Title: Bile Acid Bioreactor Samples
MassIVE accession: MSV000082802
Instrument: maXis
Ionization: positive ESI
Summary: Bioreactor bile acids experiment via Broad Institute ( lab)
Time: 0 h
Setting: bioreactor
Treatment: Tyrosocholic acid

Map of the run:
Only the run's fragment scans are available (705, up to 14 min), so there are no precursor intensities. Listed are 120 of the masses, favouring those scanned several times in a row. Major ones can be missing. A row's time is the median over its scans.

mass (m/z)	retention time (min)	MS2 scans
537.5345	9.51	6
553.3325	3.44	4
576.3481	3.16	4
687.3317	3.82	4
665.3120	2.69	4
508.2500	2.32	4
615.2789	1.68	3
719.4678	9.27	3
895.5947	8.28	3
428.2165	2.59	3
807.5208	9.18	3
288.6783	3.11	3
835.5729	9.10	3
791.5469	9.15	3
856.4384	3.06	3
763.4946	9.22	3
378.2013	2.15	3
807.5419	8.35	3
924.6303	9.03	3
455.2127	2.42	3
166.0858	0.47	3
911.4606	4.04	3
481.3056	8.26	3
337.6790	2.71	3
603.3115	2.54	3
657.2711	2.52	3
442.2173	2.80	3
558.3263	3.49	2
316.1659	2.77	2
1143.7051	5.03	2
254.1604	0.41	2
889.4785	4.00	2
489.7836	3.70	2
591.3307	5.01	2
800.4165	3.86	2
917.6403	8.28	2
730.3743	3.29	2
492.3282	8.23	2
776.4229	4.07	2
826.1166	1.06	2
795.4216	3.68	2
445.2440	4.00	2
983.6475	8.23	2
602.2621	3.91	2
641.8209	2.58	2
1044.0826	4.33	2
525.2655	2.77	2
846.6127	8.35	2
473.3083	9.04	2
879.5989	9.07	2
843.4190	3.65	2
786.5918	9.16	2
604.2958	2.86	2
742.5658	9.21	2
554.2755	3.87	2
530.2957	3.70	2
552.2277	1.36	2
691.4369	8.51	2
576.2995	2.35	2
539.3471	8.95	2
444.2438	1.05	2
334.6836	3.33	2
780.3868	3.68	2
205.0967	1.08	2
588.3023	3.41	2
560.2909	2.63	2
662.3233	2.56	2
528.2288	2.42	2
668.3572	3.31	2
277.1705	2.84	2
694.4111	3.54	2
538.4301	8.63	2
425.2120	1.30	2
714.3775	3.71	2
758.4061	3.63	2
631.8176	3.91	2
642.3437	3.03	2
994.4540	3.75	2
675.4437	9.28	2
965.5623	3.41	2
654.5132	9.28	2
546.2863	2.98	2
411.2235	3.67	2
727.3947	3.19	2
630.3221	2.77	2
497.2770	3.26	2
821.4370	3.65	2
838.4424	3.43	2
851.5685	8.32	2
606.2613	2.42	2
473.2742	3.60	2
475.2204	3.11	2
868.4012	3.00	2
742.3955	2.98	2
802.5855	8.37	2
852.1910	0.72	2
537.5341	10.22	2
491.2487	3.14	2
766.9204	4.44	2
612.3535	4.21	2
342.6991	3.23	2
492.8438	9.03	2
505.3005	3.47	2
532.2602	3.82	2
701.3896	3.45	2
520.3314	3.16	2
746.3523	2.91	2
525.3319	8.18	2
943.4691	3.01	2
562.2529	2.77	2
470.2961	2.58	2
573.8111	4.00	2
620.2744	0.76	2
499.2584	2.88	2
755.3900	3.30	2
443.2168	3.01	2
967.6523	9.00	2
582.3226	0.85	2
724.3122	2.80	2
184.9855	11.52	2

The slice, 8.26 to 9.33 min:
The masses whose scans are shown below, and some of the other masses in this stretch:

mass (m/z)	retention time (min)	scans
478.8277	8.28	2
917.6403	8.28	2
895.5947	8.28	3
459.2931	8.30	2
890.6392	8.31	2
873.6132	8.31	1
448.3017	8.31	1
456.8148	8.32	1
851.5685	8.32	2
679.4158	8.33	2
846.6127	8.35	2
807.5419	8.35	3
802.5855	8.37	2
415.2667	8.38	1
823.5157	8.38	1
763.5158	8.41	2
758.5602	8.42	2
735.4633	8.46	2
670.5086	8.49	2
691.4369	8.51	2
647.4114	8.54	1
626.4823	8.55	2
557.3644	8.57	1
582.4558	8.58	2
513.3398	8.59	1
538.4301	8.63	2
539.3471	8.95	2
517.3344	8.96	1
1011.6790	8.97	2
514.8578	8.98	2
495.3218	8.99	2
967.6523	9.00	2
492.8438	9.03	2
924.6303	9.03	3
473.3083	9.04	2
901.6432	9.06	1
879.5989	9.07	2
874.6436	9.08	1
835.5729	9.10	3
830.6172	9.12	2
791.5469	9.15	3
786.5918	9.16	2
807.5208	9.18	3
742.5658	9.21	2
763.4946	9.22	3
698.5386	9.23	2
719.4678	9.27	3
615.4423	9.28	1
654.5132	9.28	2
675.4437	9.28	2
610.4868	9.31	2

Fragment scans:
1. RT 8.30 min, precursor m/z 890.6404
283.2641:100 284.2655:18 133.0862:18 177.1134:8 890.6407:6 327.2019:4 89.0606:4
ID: Likely CCCCCCCCCCCCCCCC(=O)OCCOCCOCCOCCOCCOCCOCCOCCOCCOCCOCCOCCOCCOCCO or a close isomer (C44H88O16, [M+NH4]+). Estimated probability 0.71.
Assigned peaks: 89.0606: C4H9O2+; 133.0862: C6H13O3+; 177.1134: C8H17O4+; 283.2641: C18H35O2+; 327.2019: C14H31O8+; 890.6407: precursor

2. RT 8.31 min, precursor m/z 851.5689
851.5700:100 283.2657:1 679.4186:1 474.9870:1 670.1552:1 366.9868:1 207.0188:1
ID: [M+Na]+ of C42H84O15; a weak lead is CCCCCCCCCCCCCCCC(=O)OCCOCCOCCOCCOCCOCCOCCOCCOCCOCCOCCOCCOCCO or something close to it. Another ion of the same compound would help confirm this. Estimated probability 0.69.
Assigned peaks: 283.2657: C18H35O2+; 679.4186: C32H64NaO13+; 851.5700: precursor

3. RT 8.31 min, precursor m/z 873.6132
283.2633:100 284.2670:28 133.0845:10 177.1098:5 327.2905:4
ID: Appears at about the same time as scan 1, and together they fit one molecule, C44H88O16, as [M+NH4]+ there and [M+H]+ here. [M+H]+ of C44H88O16; a weak lead is CCCCCCCCCCCCCCCC(=O)OCCOCCOCCOCCOCCOCCOCCOCCOCCOCCOCCOCCOCCOCCO or something close to it. Estimated probability 0.60.
Assigned peaks: 133.0845: C6H13O3+; 283.2633: C18H35O2+; 327.2905: C20H39O3+

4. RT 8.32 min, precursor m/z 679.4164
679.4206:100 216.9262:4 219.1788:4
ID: Composition C39H60NaO8+; not identified further. Another ion of the same compound would help confirm this.

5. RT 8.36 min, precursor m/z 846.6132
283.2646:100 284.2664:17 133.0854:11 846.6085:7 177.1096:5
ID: Appears at about the same time as scan 2, and the two masses fit one molecule, C42H84O15, as [M+Na]+ there and [M+NH4]+ here. Likely CCCCCCCCCCCCCCCC(=O)OCCOCCOCCOCCOCCOCCOCCOCCOCCOCCOCCOCCOCCO or a close isomer (C42H84O15, [M+NH4]+). Estimated probability 0.72.
Assigned peaks: 133.0854: C6H13O3+; 283.2646: C18H35O2+; 846.6085: precursor

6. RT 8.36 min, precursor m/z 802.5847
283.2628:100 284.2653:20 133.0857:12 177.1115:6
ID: Likely CCCCCCCCCCCCCCCC(=O)OCCOCCOCCOCCOCCOCCOCCOCCOCCOCCOCCOCCO or a close isomer (C40H80O14, [M+NH4]+). Estimated probability 0.72.
Assigned peaks: 133.0857: C6H13O3+; 177.1115: C8H17O4+; 283.2628: C18H35O2+

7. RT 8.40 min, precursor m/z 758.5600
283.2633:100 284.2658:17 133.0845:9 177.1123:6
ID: Likely CCCCCCCCCCCCCCCC(=O)OCCOCCOCCOCCOCCOCCOCCOCCOCCOCCOCCO or a close isomer (C38H76O13, [M+NH4]+). Estimated probability 0.71. Class: Fatty Acyls.
Assigned peaks: 133.0845: C6H13O3+; 177.1123: C8H17O4+; 283.2633: C18H35O2+

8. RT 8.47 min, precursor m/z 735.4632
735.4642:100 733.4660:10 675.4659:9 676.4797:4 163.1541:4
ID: Best ion formula, uncertain: C36H72KO12+. Another ion of the same compound would help confirm this.

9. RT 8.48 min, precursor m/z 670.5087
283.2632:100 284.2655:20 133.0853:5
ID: Likely CCCCCCCCCCCCCCCC(=O)OCCOCCOCCOCCOCCOCCOCCOCCOCCO or a close isomer (C34H68O11, [M+NH4]+). Estimated probability 0.71. Class: Fatty Acyls.
Assigned peaks: 133.0853: C6H13O3+; 283.2632: C18H35O2+

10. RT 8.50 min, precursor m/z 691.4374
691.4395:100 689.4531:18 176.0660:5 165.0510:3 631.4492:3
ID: Appears at about the same time as scan 9, and the two masses fit one molecule, C34H68O11, as [M+NH4]+ there and [M+K]+ here. So this ion is probably C34H68KO11+.

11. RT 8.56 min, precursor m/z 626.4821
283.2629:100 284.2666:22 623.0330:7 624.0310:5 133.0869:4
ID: [M+NH4]+ of C32H64O10; a weak lead is CCCCCCCCCCCCCCCC(=O)OCCOCCOCCOCCOCCOCCOCCOCCO or something close to it. Estimated probability 0.70.
Assigned peaks: 133.0869: C6H13O3+; 283.2629: C18H35O2+

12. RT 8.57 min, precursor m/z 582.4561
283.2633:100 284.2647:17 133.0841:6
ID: Likely CCCCCCCCCCCCCCCC(=O)OCCOCCOCCOCCOCCOCCOCCO or a close isomer (C30H60O9, [M+NH4]+). Estimated probability 0.74.
Assigned peaks: 133.0841: C6H13O3+; 283.2633: C18H35O2+

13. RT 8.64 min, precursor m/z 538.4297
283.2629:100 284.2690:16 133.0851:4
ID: Likely CCCCCCCCCCCCCCCC(=O)OCCOCCOCCOCCOCCOCCO or a close isomer (C28H56O8, [M+NH4]+). Estimated probability 0.72. Class: Fatty Acyls.
Assigned peaks: 283.2629: C18H35O2+

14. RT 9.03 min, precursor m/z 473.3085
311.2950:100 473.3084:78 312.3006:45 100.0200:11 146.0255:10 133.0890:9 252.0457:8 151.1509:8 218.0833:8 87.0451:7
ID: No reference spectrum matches. No formula scored well. Low-mass fragments fit 87.0451 C4H7O2+.

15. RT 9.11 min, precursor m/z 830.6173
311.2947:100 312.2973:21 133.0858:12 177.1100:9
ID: Likely CCCCCCCCCCCCCCCCCC(=O)OCCOCCOCCOCCOCCOCCOCCOCCOCCOCCOCCOCCO or a close isomer (C42H84O14, [M+NH4]+). Estimated probability 0.71.
Assigned peaks: 133.0858: C6H13O3+; 177.1100: C8H17O4+; 311.2947: C20H39O2+

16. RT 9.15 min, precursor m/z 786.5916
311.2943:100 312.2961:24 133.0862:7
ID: [M+NH4]+ of C40H80O13; a weak lead is CCCCCCCCCCCCCCCCCC(=O)OCCOCCOCCOCCOCCOCCOCCOCCOCCOCCOCCO or something close to it. Estimated probability 0.67. Class: Fatty Acyls.
Assigned peaks: 133.0862: C6H13O3+; 311.2943: C20H39O2+

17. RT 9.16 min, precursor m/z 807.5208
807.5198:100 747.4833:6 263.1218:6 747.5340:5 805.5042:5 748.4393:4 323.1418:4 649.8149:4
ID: Appears at about the same time as scan 16, and the two masses fit one molecule, C40H80O13, as [M+NH4]+ there and [M+K]+ here. That would make the ion C40H80KO13+.

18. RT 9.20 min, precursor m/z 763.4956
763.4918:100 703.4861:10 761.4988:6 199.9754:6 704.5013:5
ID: Composition C38H76KO12+; not identified further. Another ion of the same compound would help confirm this.

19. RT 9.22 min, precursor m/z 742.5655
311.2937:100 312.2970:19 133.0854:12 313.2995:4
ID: [M+NH4]+ of C38H76O12; a weak lead is CCCCCCCCCCCCCCCCCC(=O)OCCOCCOCCOCCOCCOCCOCCOCCOCCOCCO or something close to it. Estimated probability 0.69. Class: Fatty Acyls.
Assigned peaks: 133.0854: C6H13O3+; 311.2937: C20H39O2+

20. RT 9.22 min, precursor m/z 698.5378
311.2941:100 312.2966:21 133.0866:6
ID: [M+NH4]+ of C36H72O11; a weak lead is CCCCCCCCCCCCCCCCCC(=O)OCCOCCOCCOCCOCCOCCOCCOCCOCCO or something close to it. Estimated probability 0.70.
Assigned peaks: 133.0866: C6H13O3+; 311.2941: C20H39O2+

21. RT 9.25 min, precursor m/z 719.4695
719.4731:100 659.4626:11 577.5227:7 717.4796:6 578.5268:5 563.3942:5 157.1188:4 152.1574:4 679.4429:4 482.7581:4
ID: Elutes with scan 20, and the two masses fit one molecule, C36H72O11, as [M+NH4]+ there and [M+K]+ here. The ion is then C36H72KO11+.

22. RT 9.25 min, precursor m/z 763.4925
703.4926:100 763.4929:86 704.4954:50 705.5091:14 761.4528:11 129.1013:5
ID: Elutes with scan 19, and the two masses fit one molecule, C38H76O12, as [M+NH4]+ there and [M+K]+ here. That would make the ion C38H76KO12+.

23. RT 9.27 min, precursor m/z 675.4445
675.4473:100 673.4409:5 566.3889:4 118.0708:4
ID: Composition C34H68KO10+; not identified further. Another ion of the same compound would help confirm this.

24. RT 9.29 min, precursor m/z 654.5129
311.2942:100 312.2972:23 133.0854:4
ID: Likely CCCCCCCCCCCCCCCCCC(=O)OCCOCCOCCOCCOCCOCCOCCOCCO or a close isomer (C34H68O10, [M+NH4]+). Estimated probability 0.74.
Assigned peaks: 311.2942: C20H39O2+

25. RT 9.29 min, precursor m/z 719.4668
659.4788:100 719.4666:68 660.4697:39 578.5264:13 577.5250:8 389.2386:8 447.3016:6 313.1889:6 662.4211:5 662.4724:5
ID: Elutes with scan 20, and the two masses fit one molecule, C36H72O11, as [M+NH4]+ there and [M+K]+ here. That would make the ion C36H72KO11+.

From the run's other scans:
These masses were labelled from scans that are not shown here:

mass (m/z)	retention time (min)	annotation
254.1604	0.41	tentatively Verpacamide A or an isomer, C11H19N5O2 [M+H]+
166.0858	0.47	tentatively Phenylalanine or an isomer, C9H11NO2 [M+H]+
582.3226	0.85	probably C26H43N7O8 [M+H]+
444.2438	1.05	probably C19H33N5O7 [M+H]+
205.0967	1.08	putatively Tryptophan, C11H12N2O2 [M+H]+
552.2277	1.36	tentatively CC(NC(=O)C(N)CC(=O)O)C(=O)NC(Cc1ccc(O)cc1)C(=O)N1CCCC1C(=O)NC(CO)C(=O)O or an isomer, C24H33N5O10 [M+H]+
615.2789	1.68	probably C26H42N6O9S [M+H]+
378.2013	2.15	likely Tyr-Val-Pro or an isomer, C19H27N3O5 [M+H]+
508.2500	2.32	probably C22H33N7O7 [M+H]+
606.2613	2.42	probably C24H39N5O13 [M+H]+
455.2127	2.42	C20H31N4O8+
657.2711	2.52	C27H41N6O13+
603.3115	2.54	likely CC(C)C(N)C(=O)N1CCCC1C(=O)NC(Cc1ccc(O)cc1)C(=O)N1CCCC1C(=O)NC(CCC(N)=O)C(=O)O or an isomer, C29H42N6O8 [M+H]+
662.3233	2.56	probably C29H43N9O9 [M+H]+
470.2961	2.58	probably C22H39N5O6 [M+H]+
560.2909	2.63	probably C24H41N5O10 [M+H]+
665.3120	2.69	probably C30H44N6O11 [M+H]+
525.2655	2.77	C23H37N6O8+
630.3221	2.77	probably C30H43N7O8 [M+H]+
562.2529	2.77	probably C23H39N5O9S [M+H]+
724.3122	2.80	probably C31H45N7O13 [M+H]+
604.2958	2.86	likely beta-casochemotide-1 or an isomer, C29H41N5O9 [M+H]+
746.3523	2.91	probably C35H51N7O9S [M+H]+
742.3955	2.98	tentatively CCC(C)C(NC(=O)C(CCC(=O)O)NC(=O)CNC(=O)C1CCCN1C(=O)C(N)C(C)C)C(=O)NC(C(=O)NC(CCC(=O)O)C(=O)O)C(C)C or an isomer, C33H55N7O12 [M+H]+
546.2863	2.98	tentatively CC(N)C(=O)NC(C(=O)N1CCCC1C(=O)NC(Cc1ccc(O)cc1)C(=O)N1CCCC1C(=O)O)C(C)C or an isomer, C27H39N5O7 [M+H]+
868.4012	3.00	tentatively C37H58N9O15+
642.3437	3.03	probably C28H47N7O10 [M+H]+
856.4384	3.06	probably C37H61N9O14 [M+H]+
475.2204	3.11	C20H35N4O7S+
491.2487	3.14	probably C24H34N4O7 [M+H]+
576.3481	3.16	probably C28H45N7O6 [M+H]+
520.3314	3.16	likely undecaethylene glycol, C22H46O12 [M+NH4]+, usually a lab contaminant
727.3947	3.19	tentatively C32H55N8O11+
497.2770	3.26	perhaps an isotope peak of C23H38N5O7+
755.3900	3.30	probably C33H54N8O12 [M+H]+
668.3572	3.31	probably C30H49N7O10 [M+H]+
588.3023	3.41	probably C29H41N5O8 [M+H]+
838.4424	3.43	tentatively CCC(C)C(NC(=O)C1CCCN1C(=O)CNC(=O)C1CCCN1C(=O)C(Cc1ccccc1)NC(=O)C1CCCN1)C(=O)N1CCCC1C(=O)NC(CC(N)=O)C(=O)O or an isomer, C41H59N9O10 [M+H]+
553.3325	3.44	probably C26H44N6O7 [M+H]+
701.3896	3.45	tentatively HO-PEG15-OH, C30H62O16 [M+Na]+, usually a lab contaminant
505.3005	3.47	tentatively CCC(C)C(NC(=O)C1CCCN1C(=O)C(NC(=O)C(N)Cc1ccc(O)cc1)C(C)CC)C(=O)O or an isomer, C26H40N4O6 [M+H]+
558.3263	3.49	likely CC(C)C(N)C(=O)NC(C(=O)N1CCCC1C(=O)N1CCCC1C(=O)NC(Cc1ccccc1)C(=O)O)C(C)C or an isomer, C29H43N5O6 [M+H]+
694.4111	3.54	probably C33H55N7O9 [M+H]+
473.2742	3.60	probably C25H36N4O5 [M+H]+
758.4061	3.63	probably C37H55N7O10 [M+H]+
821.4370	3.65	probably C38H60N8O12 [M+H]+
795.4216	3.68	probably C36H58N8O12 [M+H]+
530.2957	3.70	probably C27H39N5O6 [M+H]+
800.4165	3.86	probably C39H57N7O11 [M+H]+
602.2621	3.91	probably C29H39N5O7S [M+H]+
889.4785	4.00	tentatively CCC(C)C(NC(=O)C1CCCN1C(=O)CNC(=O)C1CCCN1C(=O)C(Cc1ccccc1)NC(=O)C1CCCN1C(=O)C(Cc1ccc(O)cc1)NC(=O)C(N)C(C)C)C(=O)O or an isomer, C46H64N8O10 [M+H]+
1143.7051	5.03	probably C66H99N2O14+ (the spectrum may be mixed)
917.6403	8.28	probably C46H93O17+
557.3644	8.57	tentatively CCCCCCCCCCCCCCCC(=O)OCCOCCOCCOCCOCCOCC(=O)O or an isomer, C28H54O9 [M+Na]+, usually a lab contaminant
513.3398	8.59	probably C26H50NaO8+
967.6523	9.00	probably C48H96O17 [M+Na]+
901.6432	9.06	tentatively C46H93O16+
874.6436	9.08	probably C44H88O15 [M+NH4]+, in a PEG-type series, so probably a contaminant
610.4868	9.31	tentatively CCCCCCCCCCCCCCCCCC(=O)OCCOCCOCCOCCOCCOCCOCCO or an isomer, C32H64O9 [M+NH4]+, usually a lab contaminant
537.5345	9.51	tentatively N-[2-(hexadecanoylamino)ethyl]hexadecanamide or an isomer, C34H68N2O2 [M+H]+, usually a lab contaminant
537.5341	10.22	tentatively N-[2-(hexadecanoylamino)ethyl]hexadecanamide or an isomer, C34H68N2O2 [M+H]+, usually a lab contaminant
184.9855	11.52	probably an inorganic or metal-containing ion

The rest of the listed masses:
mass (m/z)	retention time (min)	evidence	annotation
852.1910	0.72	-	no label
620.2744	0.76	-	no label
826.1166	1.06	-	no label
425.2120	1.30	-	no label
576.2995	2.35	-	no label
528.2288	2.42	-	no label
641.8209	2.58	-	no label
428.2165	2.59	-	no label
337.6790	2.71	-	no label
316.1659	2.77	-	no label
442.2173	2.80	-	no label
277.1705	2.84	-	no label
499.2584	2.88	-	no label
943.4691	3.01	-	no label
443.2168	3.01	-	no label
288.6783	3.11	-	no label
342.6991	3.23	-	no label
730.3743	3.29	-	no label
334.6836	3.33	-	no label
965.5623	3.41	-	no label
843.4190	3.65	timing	probably [M+Na]+ of the molecule that gives 821.4370 (C38H60N8O12)
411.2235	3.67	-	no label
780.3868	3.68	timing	probably [M+Na]+ of the molecule that gives 758.4061 (C37H55N7O10)
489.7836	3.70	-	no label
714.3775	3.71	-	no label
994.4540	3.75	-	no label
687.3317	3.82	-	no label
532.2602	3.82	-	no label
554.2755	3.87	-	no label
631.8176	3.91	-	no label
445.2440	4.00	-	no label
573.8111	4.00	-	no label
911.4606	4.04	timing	probably [M+Na]+ of the molecule that gives 889.4785 (C46H64N8O10)
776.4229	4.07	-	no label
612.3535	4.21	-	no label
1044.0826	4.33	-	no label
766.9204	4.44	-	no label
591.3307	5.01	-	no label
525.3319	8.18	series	likely an ethoxylated polymer, in a series with steps of C2H4O
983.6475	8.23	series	likely an ethoxylated polymer, in a series with steps of C2H4O
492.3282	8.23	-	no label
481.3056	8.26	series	likely an ethoxylated polymer, in a series with steps of C2H4O
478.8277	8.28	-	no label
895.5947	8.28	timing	probably [M+Na]+ of the molecule that gives 890.6392 (C44H88O16), usually a lab contaminant
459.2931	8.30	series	likely an ethoxylated polymer, in a series with steps of C2H4O
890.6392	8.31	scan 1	likely CCCCCCCCCCCCCCCC(=O)OCCOCCOCCOCCOCCOCCOCCOCCOCCOCCOCCOCCOCCOCCO or an isomer, C44H88O16 [M+NH4]+, usually a lab contaminant
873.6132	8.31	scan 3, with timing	probably [M+H]+ of the molecule that gives 890.6392 (C44H88O16), usually a lab contaminant
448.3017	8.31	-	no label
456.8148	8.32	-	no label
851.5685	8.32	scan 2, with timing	probably [M+Na]+ of the molecule that gives 846.6127 (C42H84O15), usually a lab contaminant
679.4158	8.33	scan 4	probably C39H60NaO8+
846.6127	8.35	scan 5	likely CCCCCCCCCCCCCCCC(=O)OCCOCCOCCOCCOCCOCCOCCOCCOCCOCCOCCOCCOCCO or an isomer, C42H84O15 [M+NH4]+, usually a lab contaminant
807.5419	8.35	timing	probably [M+Na]+ of the molecule that gives 802.5855 (C40H80O14), usually a lab contaminant
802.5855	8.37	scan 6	likely CCCCCCCCCCCCCCCC(=O)OCCOCCOCCOCCOCCOCCOCCOCCOCCOCCOCCOCCO or an isomer, C40H80O14 [M+NH4]+, usually a lab contaminant
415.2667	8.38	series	likely an ethoxylated polymer, in a series with steps of C2H4O
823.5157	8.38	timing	probably [M+K]+ of the molecule that gives 802.5855 (C40H80O14), usually a lab contaminant
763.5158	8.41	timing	probably [M+Na]+ of the molecule that gives 758.5602 (C38H76O13), usually a lab contaminant
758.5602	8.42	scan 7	likely CCCCCCCCCCCCCCCC(=O)OCCOCCOCCOCCOCCOCCOCCOCCOCCOCCOCCO or an isomer, C38H76O13 [M+NH4]+, usually a lab contaminant
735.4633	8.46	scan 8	tentatively C36H72KO12+, in a PEG-type series, so probably a contaminant
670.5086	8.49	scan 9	likely CCCCCCCCCCCCCCCC(=O)OCCOCCOCCOCCOCCOCCOCCOCCOCCO or an isomer, C34H68O11 [M+NH4]+, usually a lab contaminant
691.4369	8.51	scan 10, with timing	probably [M+K]+ of the molecule that gives 670.5086 (C34H68O11), usually a lab contaminant
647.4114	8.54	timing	probably [M+K]+ of the molecule that gives 626.4823 (C32H64O10), usually a lab contaminant
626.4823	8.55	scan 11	tentatively CCCCCCCCCCCCCCCC(=O)OCCOCCOCCOCCOCCOCCOCCOCCO or an isomer, C32H64O10 [M+NH4]+, usually a lab contaminant
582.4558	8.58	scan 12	likely CCCCCCCCCCCCCCCC(=O)OCCOCCOCCOCCOCCOCCOCCO or an isomer, C30H60O9 [M+NH4]+, usually a lab contaminant
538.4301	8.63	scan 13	likely CCCCCCCCCCCCCCCC(=O)OCCOCCOCCOCCOCCOCCO or an isomer, C28H56O8 [M+NH4]+, usually a lab contaminant
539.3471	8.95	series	likely an ethoxylated polymer, in a series with steps of C2H4O
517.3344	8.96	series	likely an ethoxylated polymer, in a series with steps of C2H4O
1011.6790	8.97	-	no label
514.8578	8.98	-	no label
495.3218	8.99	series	likely an ethoxylated polymer, in a series with steps of C2H4O
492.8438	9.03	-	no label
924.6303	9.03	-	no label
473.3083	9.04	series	likely an ethoxylated polymer, in a series with steps of C2H4O
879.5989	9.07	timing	probably [M+Na]+ of the molecule that gives 874.6436 (C44H88O15), in a PEG-type series, so probably a contaminant
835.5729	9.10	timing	probably [M+Na]+ of the molecule that gives 830.6172 (C42H84O14), usually a lab contaminant
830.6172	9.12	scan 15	likely CCCCCCCCCCCCCCCCCC(=O)OCCOCCOCCOCCOCCOCCOCCOCCOCCOCCOCCOCCO or an isomer, C42H84O14 [M+NH4]+, usually a lab contaminant
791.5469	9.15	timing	probably [M+Na]+ of the molecule that gives 786.5918 (C40H80O13), usually a lab contaminant
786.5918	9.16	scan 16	tentatively CCCCCCCCCCCCCCCCCC(=O)OCCOCCOCCOCCOCCOCCOCCOCCOCCOCCOCCO or an isomer, C40H80O13 [M+NH4]+, usually a lab contaminant
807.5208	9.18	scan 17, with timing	probably [M+K]+ of the molecule that gives 786.5918 (C40H80O13), usually a lab contaminant
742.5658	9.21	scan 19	tentatively CCCCCCCCCCCCCCCCCC(=O)OCCOCCOCCOCCOCCOCCOCCOCCOCCOCCO or an isomer, C38H76O12 [M+NH4]+, usually a lab contaminant
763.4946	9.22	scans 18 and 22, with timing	probably [M+K]+ of the molecule that gives 742.5658 (C38H76O12), usually a lab contaminant
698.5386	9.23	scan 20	tentatively CCCCCCCCCCCCCCCCCC(=O)OCCOCCOCCOCCOCCOCCOCCOCCOCCO or an isomer, C36H72O11 [M+NH4]+, usually a lab contaminant
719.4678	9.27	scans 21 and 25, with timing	probably [M+K]+ of the molecule that gives 698.5386 (C36H72O11), usually a lab contaminant
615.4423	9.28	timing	probably [M+Na]+ of the molecule that gives 610.4868 (tentatively CCCCCCCCCCCCCCCCCC(=O)OCCOCCOCCOCCOCCOCCOCCO or an isomer), usually a lab contaminant
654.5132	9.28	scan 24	likely CCCCCCCCCCCCCCCCCC(=O)OCCOCCOCCOCCOCCOCCOCCOCCO or an isomer, C34H68O10 [M+NH4]+, usually a lab contaminant
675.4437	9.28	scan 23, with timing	probably [M+K]+ of the molecule that gives 654.5132 (C34H68O10), usually a lab contaminant

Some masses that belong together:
- At 3.63 min, 2 masses probably come from one molecule, C37H55N7O10: 758.4061 [M+H]+ and 780.3868 [M+Na]+.
- At 3.65 min, 2 masses probably come from one molecule, C38H60N8O12: 821.4370 [M+H]+ and 843.4190 [M+Na]+.
- At 4.00 min, 2 masses probably come from one molecule, tentatively CCC(C)C(NC(=O)C1CCCN1C(=O)CNC(=O)C1CCCN1C(=O)C(Cc1ccccc1)NC(=O)C1CCCN1C(=O)C(Cc1ccc(O)cc1)NC(=O)C(N)C(C)C)C(=O)O or an isomer (C46H64N8O10): 889.4785 [M+H]+ and 911.4606 [M+Na]+.
- At 8.31 min, 3 masses probably come from one molecule, likely CCCCCCCCCCCCCCCC(=O)OCCOCCOCCOCCOCCOCCOCCOCCOCCOCCOCCOCCOCCOCCO or an isomer (C44H88O16), usually a lab contaminant: 890.6392 [M+NH4]+, 873.6132 [M+H]+ and 895.5947 [M+Na]+.
- At 8.35 min, 2 masses probably come from one molecule, likely CCCCCCCCCCCCCCCC(=O)OCCOCCOCCOCCOCCOCCOCCOCCOCCOCCOCCOCCOCCO or an isomer (C42H84O15), usually a lab contaminant: 846.6127 [M+NH4]+ and 851.5685 [M+Na]+.
- At 8.37 min, 3 masses probably come from one molecule, likely CCCCCCCCCCCCCCCC(=O)OCCOCCOCCOCCOCCOCCOCCOCCOCCOCCOCCOCCO or an isomer (C40H80O14), usually a lab contaminant: 802.5855 [M+NH4]+, 807.5419 [M+Na]+ and 823.5157 [M+K]+.
- At 8.42 min, 2 masses probably come from one molecule, likely CCCCCCCCCCCCCCCC(=O)OCCOCCOCCOCCOCCOCCOCCOCCOCCOCCOCCO or an isomer (C38H76O13), usually a lab contaminant: 758.5602 [M+NH4]+ and 763.5158 [M+Na]+.
- At 8.49 min, 2 masses probably come from one molecule, likely CCCCCCCCCCCCCCCC(=O)OCCOCCOCCOCCOCCOCCOCCOCCOCCO or an isomer (C34H68O11), usually a lab contaminant: 670.5086 [M+NH4]+ and 691.4369 [M+K]+.
- At 8.55 min, 2 masses probably come from one molecule, tentatively CCCCCCCCCCCCCCCC(=O)OCCOCCOCCOCCOCCOCCOCCOCCO or an isomer (C32H64O10), usually a lab contaminant: 626.4823 [M+NH4]+ and 647.4114 [M+K]+.
- At 9.08 min, 2 masses probably come from one molecule, C44H88O15, in a PEG-type series, so probably a contaminant: 874.6436 [M+NH4]+ and 879.5989 [M+Na]+.
- At 9.12 min, 2 masses probably come from one molecule, likely CCCCCCCCCCCCCCCCCC(=O)OCCOCCOCCOCCOCCOCCOCCOCCOCCOCCOCCOCCO or an isomer (C42H84O14), usually a lab contaminant: 830.6172 [M+NH4]+ and 835.5729 [M+Na]+.
- At 9.16 min, 3 masses probably come from one molecule, tentatively CCCCCCCCCCCCCCCCCC(=O)OCCOCCOCCOCCOCCOCCOCCOCCOCCOCCOCCO or an isomer (C40H80O13), usually a lab contaminant: 786.5918 [M+NH4]+, 791.5469 [M+Na]+ and 807.5208 [M+K]+.
- At 9.21 min, 2 masses probably come from one molecule, tentatively CCCCCCCCCCCCCCCCCC(=O)OCCOCCOCCOCCOCCOCCOCCOCCOCCOCCO or an isomer (C38H76O12), usually a lab contaminant: 742.5658 [M+NH4]+ and 763.4946 [M+K]+.
- At 9.23 min, 2 masses probably come from one molecule, tentatively CCCCCCCCCCCCCCCCCC(=O)OCCOCCOCCOCCOCCOCCOCCOCCOCCO or an isomer (C36H72O11), usually a lab contaminant: 698.5386 [M+NH4]+ and 719.4678 [M+K]+.
- At 9.28 min, 2 masses probably come from one molecule, likely CCCCCCCCCCCCCCCCCC(=O)OCCOCCOCCOCCOCCOCCOCCOCCO or an isomer (C34H68O10), usually a lab contaminant: 654.5132 [M+NH4]+ and 675.4437 [M+K]+.
- At 9.31 min, 2 masses probably come from one molecule, tentatively CCCCCCCCCCCCCCCCCC(=O)OCCOCCOCCOCCOCCOCCOCCO or an isomer (C32H64O9), usually a lab contaminant: 610.4868 [M+NH4]+ and 615.4423 [M+Na]+.